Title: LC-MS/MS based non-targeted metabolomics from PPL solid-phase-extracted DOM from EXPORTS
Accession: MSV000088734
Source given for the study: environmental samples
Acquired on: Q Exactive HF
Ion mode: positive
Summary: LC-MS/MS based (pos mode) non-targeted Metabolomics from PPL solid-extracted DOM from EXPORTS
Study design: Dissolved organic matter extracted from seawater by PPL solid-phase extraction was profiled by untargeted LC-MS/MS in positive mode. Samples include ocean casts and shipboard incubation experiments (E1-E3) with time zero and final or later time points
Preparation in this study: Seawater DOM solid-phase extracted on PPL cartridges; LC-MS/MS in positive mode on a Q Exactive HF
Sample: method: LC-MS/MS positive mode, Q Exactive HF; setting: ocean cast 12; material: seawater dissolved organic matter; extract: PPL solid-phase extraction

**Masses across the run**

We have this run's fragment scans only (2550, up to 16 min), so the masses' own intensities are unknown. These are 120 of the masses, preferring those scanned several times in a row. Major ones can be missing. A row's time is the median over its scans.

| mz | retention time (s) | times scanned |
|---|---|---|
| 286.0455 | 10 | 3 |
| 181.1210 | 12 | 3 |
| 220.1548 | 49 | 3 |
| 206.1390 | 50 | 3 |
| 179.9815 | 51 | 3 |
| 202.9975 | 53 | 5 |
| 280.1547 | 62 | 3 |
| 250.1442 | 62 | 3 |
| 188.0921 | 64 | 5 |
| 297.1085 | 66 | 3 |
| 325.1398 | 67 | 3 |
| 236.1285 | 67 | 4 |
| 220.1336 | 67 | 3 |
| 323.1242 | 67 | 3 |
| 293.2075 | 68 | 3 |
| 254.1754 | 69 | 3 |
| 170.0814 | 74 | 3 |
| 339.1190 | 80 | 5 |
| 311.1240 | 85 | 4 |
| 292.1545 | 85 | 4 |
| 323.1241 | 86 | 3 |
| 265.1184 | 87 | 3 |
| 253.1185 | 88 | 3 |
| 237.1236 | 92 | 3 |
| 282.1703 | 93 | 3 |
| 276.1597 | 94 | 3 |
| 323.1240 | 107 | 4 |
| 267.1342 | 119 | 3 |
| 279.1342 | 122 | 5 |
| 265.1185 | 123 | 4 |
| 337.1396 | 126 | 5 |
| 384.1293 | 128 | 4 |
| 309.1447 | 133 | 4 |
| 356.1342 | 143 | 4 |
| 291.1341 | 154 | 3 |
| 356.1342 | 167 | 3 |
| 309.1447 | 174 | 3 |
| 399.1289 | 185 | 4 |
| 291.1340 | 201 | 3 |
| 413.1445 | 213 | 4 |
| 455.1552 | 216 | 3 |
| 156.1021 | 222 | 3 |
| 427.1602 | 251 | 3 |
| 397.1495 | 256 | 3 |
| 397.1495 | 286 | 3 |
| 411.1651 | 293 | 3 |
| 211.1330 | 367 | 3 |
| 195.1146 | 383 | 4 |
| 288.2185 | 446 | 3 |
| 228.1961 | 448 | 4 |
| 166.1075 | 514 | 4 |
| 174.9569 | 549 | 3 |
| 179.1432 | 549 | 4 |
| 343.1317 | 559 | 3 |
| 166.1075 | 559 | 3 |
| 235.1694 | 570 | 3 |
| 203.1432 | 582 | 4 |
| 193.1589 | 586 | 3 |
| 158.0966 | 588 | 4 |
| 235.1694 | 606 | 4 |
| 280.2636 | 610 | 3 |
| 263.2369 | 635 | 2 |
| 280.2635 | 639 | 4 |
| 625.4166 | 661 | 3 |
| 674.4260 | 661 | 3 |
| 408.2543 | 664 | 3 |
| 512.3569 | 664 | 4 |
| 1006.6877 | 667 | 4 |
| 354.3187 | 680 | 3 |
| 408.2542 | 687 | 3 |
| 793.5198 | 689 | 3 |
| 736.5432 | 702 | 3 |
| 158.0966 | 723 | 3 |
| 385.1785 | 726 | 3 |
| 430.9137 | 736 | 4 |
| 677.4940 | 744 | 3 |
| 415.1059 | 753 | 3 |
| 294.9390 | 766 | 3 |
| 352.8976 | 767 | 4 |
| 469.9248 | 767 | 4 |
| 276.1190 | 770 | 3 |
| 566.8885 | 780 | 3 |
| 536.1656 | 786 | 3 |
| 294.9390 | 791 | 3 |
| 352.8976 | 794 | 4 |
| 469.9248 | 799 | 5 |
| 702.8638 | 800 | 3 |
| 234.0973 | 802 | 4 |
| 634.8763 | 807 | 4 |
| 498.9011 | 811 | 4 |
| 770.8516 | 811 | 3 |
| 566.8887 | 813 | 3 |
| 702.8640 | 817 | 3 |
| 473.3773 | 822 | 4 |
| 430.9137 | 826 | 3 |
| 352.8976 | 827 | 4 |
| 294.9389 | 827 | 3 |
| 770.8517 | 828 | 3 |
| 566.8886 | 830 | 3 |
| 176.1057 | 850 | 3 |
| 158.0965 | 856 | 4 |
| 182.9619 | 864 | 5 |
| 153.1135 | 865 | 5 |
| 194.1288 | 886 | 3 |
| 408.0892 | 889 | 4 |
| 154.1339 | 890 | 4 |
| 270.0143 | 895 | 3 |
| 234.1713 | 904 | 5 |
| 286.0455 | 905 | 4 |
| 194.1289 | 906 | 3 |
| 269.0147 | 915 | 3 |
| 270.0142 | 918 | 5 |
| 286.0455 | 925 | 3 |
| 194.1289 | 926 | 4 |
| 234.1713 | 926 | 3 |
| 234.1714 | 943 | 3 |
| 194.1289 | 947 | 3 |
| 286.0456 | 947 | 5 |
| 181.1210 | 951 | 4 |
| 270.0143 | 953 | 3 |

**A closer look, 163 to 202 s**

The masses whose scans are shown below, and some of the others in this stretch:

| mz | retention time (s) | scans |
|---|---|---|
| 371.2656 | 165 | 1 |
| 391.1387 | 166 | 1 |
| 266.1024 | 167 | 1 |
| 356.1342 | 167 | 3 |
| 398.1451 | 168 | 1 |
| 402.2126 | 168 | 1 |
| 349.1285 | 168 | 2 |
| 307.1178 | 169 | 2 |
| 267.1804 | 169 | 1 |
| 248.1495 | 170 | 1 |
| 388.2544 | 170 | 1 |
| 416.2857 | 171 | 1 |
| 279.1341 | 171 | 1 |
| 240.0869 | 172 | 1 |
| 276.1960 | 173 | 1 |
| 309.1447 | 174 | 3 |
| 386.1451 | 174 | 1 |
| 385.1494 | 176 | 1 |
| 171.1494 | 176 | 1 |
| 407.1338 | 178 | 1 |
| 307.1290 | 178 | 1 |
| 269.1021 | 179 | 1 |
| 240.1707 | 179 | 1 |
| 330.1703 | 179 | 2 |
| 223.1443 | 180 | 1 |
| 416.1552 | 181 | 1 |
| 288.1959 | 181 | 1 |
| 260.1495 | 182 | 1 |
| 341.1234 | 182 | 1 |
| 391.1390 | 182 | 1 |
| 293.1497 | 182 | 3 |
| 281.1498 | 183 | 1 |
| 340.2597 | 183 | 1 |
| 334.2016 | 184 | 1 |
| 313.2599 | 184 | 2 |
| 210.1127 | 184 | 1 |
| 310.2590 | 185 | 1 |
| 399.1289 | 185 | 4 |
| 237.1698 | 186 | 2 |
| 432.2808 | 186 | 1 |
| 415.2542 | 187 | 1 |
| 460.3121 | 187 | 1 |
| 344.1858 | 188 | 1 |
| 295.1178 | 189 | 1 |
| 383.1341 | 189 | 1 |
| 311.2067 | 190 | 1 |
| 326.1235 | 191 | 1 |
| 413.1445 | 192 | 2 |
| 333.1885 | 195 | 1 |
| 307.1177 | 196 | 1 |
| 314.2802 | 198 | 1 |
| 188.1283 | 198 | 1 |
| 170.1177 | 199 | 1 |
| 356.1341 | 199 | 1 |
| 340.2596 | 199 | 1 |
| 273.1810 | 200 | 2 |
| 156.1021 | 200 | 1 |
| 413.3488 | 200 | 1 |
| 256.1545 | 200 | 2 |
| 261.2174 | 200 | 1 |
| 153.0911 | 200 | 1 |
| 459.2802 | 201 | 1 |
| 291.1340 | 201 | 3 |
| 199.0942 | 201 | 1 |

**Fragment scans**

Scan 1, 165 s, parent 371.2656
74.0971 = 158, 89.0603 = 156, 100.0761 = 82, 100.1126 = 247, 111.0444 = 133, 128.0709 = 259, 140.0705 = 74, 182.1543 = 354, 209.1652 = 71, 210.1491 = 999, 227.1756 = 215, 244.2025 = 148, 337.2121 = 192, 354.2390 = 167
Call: Tentatively N'-[6-[(6-amino-6-oxohexanoyl)amino]hexyl]hexanediamide, NC(=O)CCCCC(=O)NCCCCCCNC(=O)CCCCC(N)=O or a related isomer (C18H34N4O4, [M+H]+).
Peak assignments:
  354.2390: C18H32N3O4+ (NH3 lost)
  244.2025: C12H26N3O2+ (C6H9NO2 lost)
  227.1756: C12H23N2O2+ (C6H12N2O2 lost)
  210.1491: C12H20NO2+ (C6H15N3O2 lost)
  209.1652: C12H21N2O+ (C6H14N2O3 lost)
  182.1543: C11H20NO+ (C7H15N3O3 lost)
  140.0705: C7H10NO2+
  128.0709: C6H10NO2+
  111.0444: C6H7O2+
  100.1126: C6H14N+
  100.0761: C5H10NO+
  74.0971: C4H12N+
Structure candidates, most likely first:
  N'-[6-[(6-amino-6-oxohexanoyl)amino]hexyl]hexanediamide, NC(=O)CCCCC(=O)NCCCCCCNC(=O)CCCCC(N)=O as [M+H]+: 0.41
  O=C1CCCCC(=O)NC(=O)CCCCC(=O)NCCCCCCN1 as [M+NH4]+ (in silico): 0.03
  other: 0.56

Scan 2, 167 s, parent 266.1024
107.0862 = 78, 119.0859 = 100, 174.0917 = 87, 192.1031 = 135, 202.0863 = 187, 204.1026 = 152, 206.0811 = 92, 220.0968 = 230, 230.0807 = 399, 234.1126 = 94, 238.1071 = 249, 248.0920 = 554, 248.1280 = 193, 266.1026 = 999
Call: The ion is C13H16NO5+.
Peak assignments:
  266.1026: C13H16NO5+ (precursor)
  248.0920: C13H14NO4+ (H2O lost)
  220.0968: C12H14NO3+ (CH2O2 lost)
  206.0811: C11H12NO3+ (C2H4O2 lost)
  204.1026: C12H14NO2+ (CH2O3 lost)
  202.0863: C12H12NO2+ (CH2O2 + H2O lost)
  192.1031: C11H14NO2+ (C2H2O3 lost)
  174.0917: C11H12NO+ (C2H4O4 lost)
  119.0859: C9H11+ (C4H5NO5 lost)
  107.0862: C8H11+ (C5H5NO5 lost)

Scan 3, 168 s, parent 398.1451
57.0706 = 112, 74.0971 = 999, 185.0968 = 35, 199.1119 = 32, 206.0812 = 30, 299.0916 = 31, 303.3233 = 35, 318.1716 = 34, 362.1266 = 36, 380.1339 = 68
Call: Tentative composition C18H24NO9+. This ion alone may not settle the call.
Peak assignments:
  74.0971: C4H12N+
  57.0706: C4H9+

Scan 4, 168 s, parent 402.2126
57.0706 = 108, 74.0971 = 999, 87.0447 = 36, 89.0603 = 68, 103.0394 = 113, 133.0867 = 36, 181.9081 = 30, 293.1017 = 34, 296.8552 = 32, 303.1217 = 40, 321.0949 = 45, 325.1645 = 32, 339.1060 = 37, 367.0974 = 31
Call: Tentative formulas, best first: C19H32NO8+ 0.72. If C19H32NO8+: fragment formulas: 103.0394 C4H7O3+, 89.0603 C4H9O2+, 57.0706 C4H9+. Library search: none.

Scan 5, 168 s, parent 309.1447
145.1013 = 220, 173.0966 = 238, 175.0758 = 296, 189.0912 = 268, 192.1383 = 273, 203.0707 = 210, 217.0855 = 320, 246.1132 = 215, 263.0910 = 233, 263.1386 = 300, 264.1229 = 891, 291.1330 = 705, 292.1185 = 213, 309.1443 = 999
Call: The ion is C15H21N2O5+. A better scan would help confirm this.
Peak assignments:
  309.1443: C15H21N2O5+ (precursor)
  292.1185: C15H18NO5+ (NH3 lost)
  264.1229: C14H18NO4+ (CH3NO lost)
  246.1132: C14H16NO3+ (CH5NO2 lost)
  203.0707: C12H11O3+ (C3H10N2O2 lost)
  192.1383: C12H18NO+ (C3H3NO4 lost)
  189.0912: C12H13O2+ (C3H8N2O3 lost)
  175.0758: C11H11O2+ (C4H10N2O3 lost)
  173.0966: C12H13O+ (C3H8N2O4 lost)
  145.1013: C11H13+ (C4H8N2O5 lost)

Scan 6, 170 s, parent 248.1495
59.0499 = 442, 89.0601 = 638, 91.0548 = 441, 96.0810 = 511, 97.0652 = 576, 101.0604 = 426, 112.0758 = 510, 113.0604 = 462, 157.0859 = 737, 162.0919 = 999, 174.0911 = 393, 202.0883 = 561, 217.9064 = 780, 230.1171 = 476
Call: Tentative composition C11H22NO5+.
Peak assignments:
  162.0919: C10H12NO+
  157.0859: C8H13O3+ (C3H9NO2 lost)
  113.0604: C6H9O2+ (C5H13NO3 lost)
  112.0758: C6H10NO+ (C5H12O4 lost)
  101.0604: C5H9O2+ (C6H13NO3 lost)
  97.0652: C6H9O+ (C5H13NO4 lost)
  96.0810: C6H10N+ (C5H12O5 lost)
  91.0548: C7H7+
  89.0601: C4H9O2+ (C7H13NO3 lost)
  59.0499: C3H7O+ (C8H15NO4 lost)

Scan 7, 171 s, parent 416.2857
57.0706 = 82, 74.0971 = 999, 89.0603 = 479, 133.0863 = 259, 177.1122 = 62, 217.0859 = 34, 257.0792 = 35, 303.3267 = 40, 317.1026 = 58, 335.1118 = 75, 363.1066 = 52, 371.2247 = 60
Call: Tentative composition C18H42NO9+.
Peak assignments:
  177.1122: C8H17O4+
  133.0863: C6H13O3+
  89.0603: C4H9O2+
  57.0706: C4H9+

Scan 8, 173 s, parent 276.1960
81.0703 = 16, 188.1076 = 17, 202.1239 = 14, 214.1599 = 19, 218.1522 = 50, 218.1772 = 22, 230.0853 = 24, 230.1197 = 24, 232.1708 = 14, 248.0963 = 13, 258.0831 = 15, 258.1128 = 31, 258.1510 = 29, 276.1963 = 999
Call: Tentative composition C17H26NO2+. The call may need more than this one scan.

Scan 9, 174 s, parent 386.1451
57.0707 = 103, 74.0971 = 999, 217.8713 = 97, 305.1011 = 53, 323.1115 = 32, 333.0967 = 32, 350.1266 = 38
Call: Tentative composition C17H24NO9+. This ion alone may not settle the call.
Peak assignments:
  57.0707: C4H9+

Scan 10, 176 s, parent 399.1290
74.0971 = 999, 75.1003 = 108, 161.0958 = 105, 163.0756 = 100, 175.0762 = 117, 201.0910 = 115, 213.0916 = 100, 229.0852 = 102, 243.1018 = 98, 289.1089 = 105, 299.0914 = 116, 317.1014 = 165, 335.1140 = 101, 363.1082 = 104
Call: Tentative composition C18H23O10+.

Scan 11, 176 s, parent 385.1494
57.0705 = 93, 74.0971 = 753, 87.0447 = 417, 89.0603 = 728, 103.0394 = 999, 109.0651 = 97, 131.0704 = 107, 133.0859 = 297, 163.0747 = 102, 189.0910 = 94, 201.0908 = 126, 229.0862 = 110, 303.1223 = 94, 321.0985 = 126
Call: Tentative composition C18H25O9+.
Peak assignments:
  321.0985: C16H17O7+
  201.0908: C13H13O2+ (C5H12O7 lost)
  189.0910: C12H13O2+ (C6H12O7 lost)
  133.0859: C6H13O3+
  131.0704: C6H11O3+
  109.0651: C7H9O+
  103.0394: C4H7O3+
  89.0603: C4H9O2+
  87.0447: C4H7O2+
  57.0705: C4H9+

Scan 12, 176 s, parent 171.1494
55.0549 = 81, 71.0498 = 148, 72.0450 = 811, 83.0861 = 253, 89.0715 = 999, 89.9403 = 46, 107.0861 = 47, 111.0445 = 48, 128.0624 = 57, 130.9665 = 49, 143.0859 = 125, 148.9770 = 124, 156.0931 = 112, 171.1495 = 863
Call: [M+H]+ of C9H18N2O; best candidate, uncertain: 3-Cyclohexyl-1,1-dimethylurea, CN(C)C(=O)NC1CCCCC1.
Peak assignments:
  171.1495: C9H19N2O+ (precursor)
  107.0861: C8H11+
  89.0715: C3H9N2O+ (C6H10 lost)
  83.0861: C6H11+ (C3H8N2O lost)
  72.0450: C3H6NO+ (C6H13N lost)
  71.0498: C4H7O+ (C5H12N2 lost)
  55.0549: C4H7+ (C5H12N2O lost)
Structure candidates for C9H18N2O [M+H]+, most likely first:
  3-Cyclohexyl-1,1-dimethylurea, CN(C)C(=O)NC1CCCCC1: 0.63
  other: 0.37

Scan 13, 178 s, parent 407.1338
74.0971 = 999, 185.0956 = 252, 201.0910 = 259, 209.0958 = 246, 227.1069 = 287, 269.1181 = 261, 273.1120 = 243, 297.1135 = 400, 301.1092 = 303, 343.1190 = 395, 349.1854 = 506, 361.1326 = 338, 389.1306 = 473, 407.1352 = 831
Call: The ion is C20H23O9+.
Peak assignments:
  407.1352: C20H23O9+ (precursor)
  343.1190: C19H19O6+ (CH2O2 + H2O lost)
  297.1135: C18H17O4+ (C2H6O5 lost)
  273.1120: C16H17O4+ (C4H6O5 lost)
  269.1181: C17H17O3+ (C3H6O6 lost)
  227.1069: C15H15O2+ (C5H8O7 lost)
  209.0958: C15H13O+ (C5H10O8 lost)
  201.0910: C13H13O2+

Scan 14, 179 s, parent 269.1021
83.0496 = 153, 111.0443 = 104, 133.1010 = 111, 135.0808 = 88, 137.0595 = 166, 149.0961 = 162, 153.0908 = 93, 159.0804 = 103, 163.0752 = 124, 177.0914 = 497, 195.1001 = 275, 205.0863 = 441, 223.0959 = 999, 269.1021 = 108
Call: C13H17O6+; most likely C13H16O6 as [M+H]+. No structure assigned.
Peak assignments:
  269.1021: C13H17O6+ (precursor)
  205.0863: C12H13O3+ (CH2O2 + H2O lost)
  177.0914: C11H13O2+ (C2H4O4 lost)
  163.0752: C10H11O2+ (C3H6O4 lost)
  159.0804: C11H11O+ (C2H6O5 lost)
  153.0908: C9H13O2+ (C4H4O4 lost)
  149.0961: C10H13O+ (C3H4O5 lost)
  137.0595: C8H9O2+ (C5H8O4 lost)
  135.0808: C9H11O+ (C4H6O5 lost)
  133.1010: C10H13+ (C3H4O6 lost)
  111.0443: C6H7O2+ (C7H10O4 lost)
  83.0496: C5H7O+ (C8H10O5 lost)

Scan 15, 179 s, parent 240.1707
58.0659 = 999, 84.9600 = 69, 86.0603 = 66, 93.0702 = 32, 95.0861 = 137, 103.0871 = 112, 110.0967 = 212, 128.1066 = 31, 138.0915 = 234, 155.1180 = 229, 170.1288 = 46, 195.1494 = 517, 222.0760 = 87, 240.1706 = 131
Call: The ion is C12H22N3O2+.
Peak assignments:
  240.1706: C12H22N3O2+ (precursor)
  195.1494: C11H19N2O+ (CH3NO lost)
  170.1288: C8H16N3O+ (C4H6O lost)
  155.1180: C8H15N2O+ (C4H7NO lost)
  138.0915: C8H12NO+ (C4H10N2O lost)
  110.0967: C7H12N+ (C5H10N2O2 lost)
  103.0871: C4H11N2O+ (C8H11NO lost)
  95.0861: C7H11+ (C5H11N3O2 lost)
  86.0603: C4H8NO+ (C8H14N2O lost)
  58.0659: C3H8N+ (C9H14N2O2 lost)

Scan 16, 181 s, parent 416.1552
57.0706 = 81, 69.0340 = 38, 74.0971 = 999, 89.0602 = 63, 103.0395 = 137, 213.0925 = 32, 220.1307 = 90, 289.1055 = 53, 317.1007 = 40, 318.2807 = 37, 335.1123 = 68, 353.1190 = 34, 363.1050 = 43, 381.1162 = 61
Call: Tentative composition C18H26NO10+. A better scan would help confirm this.
Peak assignments:
  103.0395: C4H7O3+
  89.0602: C4H9O2+
  57.0706: C4H9+

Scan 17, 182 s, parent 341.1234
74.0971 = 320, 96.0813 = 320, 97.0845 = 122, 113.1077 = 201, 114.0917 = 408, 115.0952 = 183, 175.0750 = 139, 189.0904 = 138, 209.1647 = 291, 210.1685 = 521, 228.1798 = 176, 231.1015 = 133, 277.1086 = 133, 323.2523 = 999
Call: The ion is C16H21O8+. A better scan would help confirm this. Some main peaks are unassigned, so the spectrum may be mixed.

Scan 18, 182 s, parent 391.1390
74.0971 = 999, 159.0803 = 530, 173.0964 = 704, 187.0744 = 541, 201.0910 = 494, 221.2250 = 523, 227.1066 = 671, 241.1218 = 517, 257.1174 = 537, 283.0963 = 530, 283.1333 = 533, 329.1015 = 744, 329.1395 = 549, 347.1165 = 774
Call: C20H23O8+; most likely C20H22O8 as [M+H]+. No structure assigned.
Peak assignments:
  329.1395: C19H21O5+ (CH2O3 lost)
  283.1333: C18H19O3+ (C2H4O5 lost)
  257.1174: C16H17O3+ (C4H6O5 lost)
  227.1066: C15H15O2+ (C5H8O6 lost)
  201.0910: C13H13O2+ (C7H10O6 lost)
  173.0964: C12H13O+
  159.0803: C11H11O+

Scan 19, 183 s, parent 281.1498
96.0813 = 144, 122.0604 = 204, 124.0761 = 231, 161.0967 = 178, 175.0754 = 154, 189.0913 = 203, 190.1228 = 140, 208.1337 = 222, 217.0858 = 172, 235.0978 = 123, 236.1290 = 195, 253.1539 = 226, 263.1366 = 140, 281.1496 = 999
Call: Tentative composition C14H21N2O4+.
Peak assignments:
  281.1496: C14H21N2O4+ (precursor)
  236.1290: C13H18NO3+ (CH3NO lost)
  235.0978: C13H15O4+ (CH6N2 lost)
  217.0858: C13H13O3+
  208.1337: C12H18NO2+ (C2H3NO2 lost)
  190.1228: C12H16NO+ (C2H5NO3 lost)
  189.0913: C12H13O2+ (C2H8N2O2 lost)
  175.0754: C11H11O2+ (C3H10N2O2 lost)
  161.0967: C11H13O+ (C3H8N2O3 lost)
  124.0761: C7H10NO+ (C7H11NO3 lost)
  122.0604: C7H8NO+ (C7H13NO3 lost)
  96.0813: C6H10N+ (C8H11NO4 lost)

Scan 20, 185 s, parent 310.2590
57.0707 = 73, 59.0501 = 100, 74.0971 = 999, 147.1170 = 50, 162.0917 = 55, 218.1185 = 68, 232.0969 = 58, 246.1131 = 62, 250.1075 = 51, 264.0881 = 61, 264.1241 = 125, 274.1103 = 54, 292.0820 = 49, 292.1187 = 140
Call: Small ions: 74.0971 C4H12N+. No confident formula. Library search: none.

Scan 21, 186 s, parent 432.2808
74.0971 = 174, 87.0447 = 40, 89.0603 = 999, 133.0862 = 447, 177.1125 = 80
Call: [M+NH4]+ of C18H38O10, probably Nonaethylene glycol, OCCOCCOCCOCCOCCOCCOCCOCCOCCO.
Peak assignments:
  177.1125: C8H17O4+ (*CCOCCOCCOCCO)
  133.0862: C6H13O3+ (*CCOCCOCCO)
  89.0603: C4H9O2+ (*CCOCCO)
Structure candidates for C18H38O10 [M+NH4]+, most likely first:
  Nonaethylene glycol, OCCOCCOCCOCCOCCOCCOCCOCCOCCO: 0.86
  other: 0.14

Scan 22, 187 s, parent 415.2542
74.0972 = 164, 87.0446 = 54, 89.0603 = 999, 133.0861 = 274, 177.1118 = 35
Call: Appears at about the same time as scan 21, and the two masses fit one molecule, C18H38O10, as [M+NH4]+ there and [M+H]+ here. [M+H]+ of C18H38O10, probably Nonaethylene glycol, OCCOCCOCCOCCOCCOCCOCCOCCOCCO.
Peak assignments:
  133.0861: C6H13O3+ (*CCOCCOCCO)
  89.0603: C4H9O2+ (*CCOCCO)
  87.0446: C4H7O2+
Structure candidates for C18H38O10 [M+H]+, most likely first:
  Nonaethylene glycol, OCCOCCOCCOCCOCCOCCOCCOCCOCCO: 0.89
  other: 0.11

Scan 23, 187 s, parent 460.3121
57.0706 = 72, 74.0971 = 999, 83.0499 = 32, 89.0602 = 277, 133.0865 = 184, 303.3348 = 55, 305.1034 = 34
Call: Tentative composition C20H46NO10+.
Peak assignments:
  133.0865: C6H13O3+
  89.0602: C4H9O2+
  57.0706: C4H9+

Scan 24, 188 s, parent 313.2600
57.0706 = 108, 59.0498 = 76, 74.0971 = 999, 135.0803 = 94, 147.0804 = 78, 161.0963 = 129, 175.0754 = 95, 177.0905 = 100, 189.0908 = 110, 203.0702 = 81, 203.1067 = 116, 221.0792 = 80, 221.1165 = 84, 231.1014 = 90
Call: Small ions: 74.0971 C4H12N+, 59.0498 C3H7O+. Tentative formulas, best first: C16H33N4O2+ 0.11. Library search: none.

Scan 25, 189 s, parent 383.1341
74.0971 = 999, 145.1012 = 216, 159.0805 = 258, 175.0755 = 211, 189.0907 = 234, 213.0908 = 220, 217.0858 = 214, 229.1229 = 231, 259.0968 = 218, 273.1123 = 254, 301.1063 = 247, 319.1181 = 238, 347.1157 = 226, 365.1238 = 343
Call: C18H23O9+; most likely C18H22O9 as [M+H]+. No structure assigned.
Peak assignments:
  365.1238: C18H21O8+ (H2O lost)
  319.1181: C17H19O6+ (CH2O2 + H2O lost)
  273.1123: C16H17O4+ (C2H6O5 lost)
  259.0968: C15H15O4+ (C3H8O5 lost)
  229.1229: C15H17O2+ (C3H6O7 lost)
  217.0858: C13H13O3+ (C5H10O6 lost)
  213.0908: C14H13O2+ (C4H10O7 lost)
  189.0907: C12H13O2+ (C6H10O7 lost)
  175.0755: C11H11O2+
  159.0805: C11H11O+
  145.1012: C11H13+

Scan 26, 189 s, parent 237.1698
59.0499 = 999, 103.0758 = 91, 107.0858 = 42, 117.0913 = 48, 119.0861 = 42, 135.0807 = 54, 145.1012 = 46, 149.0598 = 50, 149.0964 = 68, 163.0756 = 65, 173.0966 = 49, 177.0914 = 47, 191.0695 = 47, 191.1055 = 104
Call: C11H25O5+; most likely C11H24O5 as [M+H]+. No structure assigned.
Peak assignments:
  149.0964: C10H13O+
  135.0807: C9H11O+
  119.0861: C9H11+
  117.0913: C6H13O2+ (C5H12O3 lost)
  107.0858: C8H11+
  103.0758: C5H11O2+ (C6H14O3 lost)
  59.0499: C3H7O+ (C8H18O4 lost)

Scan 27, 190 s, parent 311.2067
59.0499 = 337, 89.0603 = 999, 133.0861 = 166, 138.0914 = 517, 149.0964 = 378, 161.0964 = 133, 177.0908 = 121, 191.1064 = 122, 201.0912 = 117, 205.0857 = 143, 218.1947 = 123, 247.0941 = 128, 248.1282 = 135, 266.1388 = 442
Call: Small ions: 138.0914 C8H12NO+, 133.0861 C6H13O3+, 89.0603 C4H9O2+, 59.0499 C3H7O+. Commonly read as 133.0861 (polyethylene glycol unit), 89.0603 (polyethylene glycol unit), though other structures fit. No confident formula. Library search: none.

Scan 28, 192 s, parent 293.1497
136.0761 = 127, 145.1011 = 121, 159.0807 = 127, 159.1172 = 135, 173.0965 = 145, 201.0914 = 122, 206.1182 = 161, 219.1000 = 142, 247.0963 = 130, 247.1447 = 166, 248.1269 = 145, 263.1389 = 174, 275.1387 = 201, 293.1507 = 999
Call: Tentative composition C15H21N2O4+.
Peak assignments:
  293.1507: C15H21N2O4+ (precursor)
  263.1389: C14H19N2O3+ (CH2O lost)
  247.1447: C14H19N2O2+ (CH2O2 lost)
  206.1182: C12H16NO2+ (C3H5NO2 lost)
  201.0914: C13H13O2+ (C2H8N2O2 lost)
  173.0965: C12H13O+ (C3H8N2O3 lost)
  159.1172: C12H15+ (C3H6N2O4 lost)
  159.0807: C11H11O+ (C4H10N2O3 lost)
  145.1011: C11H13+ (C4H8N2O4 lost)
  136.0761: C8H10NO+ (C7H11NO3 lost)

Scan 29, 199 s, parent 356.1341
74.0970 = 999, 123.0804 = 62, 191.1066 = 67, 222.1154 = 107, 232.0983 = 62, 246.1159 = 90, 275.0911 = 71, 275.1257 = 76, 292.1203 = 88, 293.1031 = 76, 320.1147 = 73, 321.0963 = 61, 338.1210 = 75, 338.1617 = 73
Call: Tentative composition C16H22NO8+.
Peak assignments:
  320.1147: C16H18NO6+ (2 H2O lost)
  293.1031: C15H17O6+ (CH5NO2 lost)
  232.0983: C13H14NO3+ (C3H8O5 lost)
  191.1066: C12H15O2+ (C4H7NO6 lost)
  123.0804: C8H11O+
  74.0970: C4H12N+

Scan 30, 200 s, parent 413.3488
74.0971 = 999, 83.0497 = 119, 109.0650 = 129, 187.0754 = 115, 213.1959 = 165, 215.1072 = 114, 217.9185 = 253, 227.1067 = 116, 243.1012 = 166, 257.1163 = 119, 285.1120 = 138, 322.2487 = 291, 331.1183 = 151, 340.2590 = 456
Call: C22H45N4O3+; most likely C22H44N4O3 as [M+H]+. No structure assigned. A better scan would help confirm this.
Peak assignments:
  227.1067: C15H15O2+
  215.1072: C14H15O2+
  213.1959: C12H25N2O+
  187.0754: C12H11O2+
  109.0650: C7H9O+
  83.0497: C5H7O+
  74.0971: C4H12N+
Structure candidates for C22H44N4O3 [M+H]+, most likely first:
  CCCCNC(=O)CCCCCNC(=O)CCCCCNC(=O)CCCCCN (in silico): 0.10
  other: 0.90

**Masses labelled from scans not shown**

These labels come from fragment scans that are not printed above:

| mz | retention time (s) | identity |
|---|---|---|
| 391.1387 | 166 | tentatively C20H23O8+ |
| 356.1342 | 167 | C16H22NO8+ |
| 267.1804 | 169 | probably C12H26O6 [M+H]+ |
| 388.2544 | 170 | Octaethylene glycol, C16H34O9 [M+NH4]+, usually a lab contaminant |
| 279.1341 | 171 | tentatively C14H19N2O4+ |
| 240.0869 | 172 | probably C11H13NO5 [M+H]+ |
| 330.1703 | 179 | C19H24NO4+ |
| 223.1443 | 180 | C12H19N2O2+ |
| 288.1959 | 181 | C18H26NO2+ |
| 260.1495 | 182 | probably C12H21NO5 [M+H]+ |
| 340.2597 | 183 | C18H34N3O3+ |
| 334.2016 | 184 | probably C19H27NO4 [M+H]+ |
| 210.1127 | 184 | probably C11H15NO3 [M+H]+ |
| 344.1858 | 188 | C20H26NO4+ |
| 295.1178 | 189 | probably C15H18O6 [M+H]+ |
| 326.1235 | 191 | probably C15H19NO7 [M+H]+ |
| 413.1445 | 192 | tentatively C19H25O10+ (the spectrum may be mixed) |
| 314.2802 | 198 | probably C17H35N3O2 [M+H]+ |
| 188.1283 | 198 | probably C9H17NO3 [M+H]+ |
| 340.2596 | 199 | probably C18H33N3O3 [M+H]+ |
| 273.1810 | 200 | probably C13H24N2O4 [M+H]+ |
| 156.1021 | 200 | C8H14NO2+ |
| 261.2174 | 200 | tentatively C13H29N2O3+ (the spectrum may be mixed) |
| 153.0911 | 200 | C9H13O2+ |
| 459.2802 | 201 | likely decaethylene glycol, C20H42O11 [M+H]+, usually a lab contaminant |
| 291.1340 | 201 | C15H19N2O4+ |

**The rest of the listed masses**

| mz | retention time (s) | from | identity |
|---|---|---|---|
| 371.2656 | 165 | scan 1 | tentatively N'-[6-[(6-amino-6-oxohexanoyl)amino]hexyl]hexanediamide or an isomer, C18H34N4O4 [M+H]+, usually a lab contaminant |
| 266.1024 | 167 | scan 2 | C13H16NO5+ |
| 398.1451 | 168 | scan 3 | tentatively C18H24NO9+ |
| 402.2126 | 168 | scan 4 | unassigned |
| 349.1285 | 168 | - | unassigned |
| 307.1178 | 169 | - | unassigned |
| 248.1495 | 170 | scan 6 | tentatively C11H22NO5+ |
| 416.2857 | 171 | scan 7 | tentatively C18H42NO9+, in a PEG-type series, so probably a contaminant |
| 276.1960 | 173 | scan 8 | tentatively C17H26NO2+ |
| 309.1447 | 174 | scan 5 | probably C15H21N2O5+ |
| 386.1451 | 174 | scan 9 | tentatively C17H24NO9+ |
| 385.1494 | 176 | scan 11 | tentatively C18H25O9+ |
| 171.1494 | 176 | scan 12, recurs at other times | tentatively 3-Cyclohexyl-1,1-dimethylurea, C9H18N2O [M+H]+ (perhaps background, or a peak's tail) |
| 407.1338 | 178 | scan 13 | C20H23O9+ |
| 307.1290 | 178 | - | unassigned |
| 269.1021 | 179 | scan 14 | probably C13H16O6 [M+H]+ |
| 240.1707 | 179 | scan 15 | C12H22N3O2+ |
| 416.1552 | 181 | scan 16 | tentatively C18H26NO10+ |
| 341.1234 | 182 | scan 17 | probably C16H21O8+ (the spectrum may be mixed) |
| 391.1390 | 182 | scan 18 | probably C20H22O8 [M+H]+ |
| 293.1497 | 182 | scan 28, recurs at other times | tentatively C15H21N2O4+ (perhaps background, or a peak's tail) |
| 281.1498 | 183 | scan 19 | tentatively C14H21N2O4+ |
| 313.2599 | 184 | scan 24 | unassigned |
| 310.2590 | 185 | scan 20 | unassigned |
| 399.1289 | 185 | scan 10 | tentatively C18H23O10+ |
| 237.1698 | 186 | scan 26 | probably C11H24O5 [M+H]+ |
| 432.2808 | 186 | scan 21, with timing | probably [M+NH4]+ of the molecule that gives 415.2542 (likely Nonaethylene glycol), usually a lab contaminant |
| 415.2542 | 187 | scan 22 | likely Nonaethylene glycol, C18H38O10 [M+H]+, usually a lab contaminant |
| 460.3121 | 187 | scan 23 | tentatively C20H46NO10+, in a PEG-type series, so probably a contaminant |
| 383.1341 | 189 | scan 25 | probably C18H22O9 [M+H]+ |
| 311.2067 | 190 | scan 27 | unassigned |
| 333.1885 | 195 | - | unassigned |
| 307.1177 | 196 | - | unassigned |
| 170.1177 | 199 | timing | probably [M+H-H2O]+ of the molecule that gives 188.1283 (C9H17NO3) |
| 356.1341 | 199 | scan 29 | tentatively C16H22NO8+ |
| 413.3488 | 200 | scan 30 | probably C22H44N4O3 [M+H]+ |
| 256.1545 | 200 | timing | probably [M+H-NH3]+ of the molecule that gives 273.1810 (C13H24N2O4) |
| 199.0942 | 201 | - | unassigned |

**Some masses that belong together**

- At 187 s, 2 masses probably come from one molecule, likely Nonaethylene glycol (C18H38O10), usually a lab contaminant: 415.2542 [M+H]+ and 432.2808 [M+NH4]+.
- At 198 s, 2 masses probably come from one molecule, C9H17NO3: 188.1283 [M+H]+ and 170.1177 [M+H-H2O]+.
- At 200 s, 2 masses probably come from one molecule, C13H24N2O4: 273.1810 [M+H]+ and 256.1545 [M+H-NH3]+.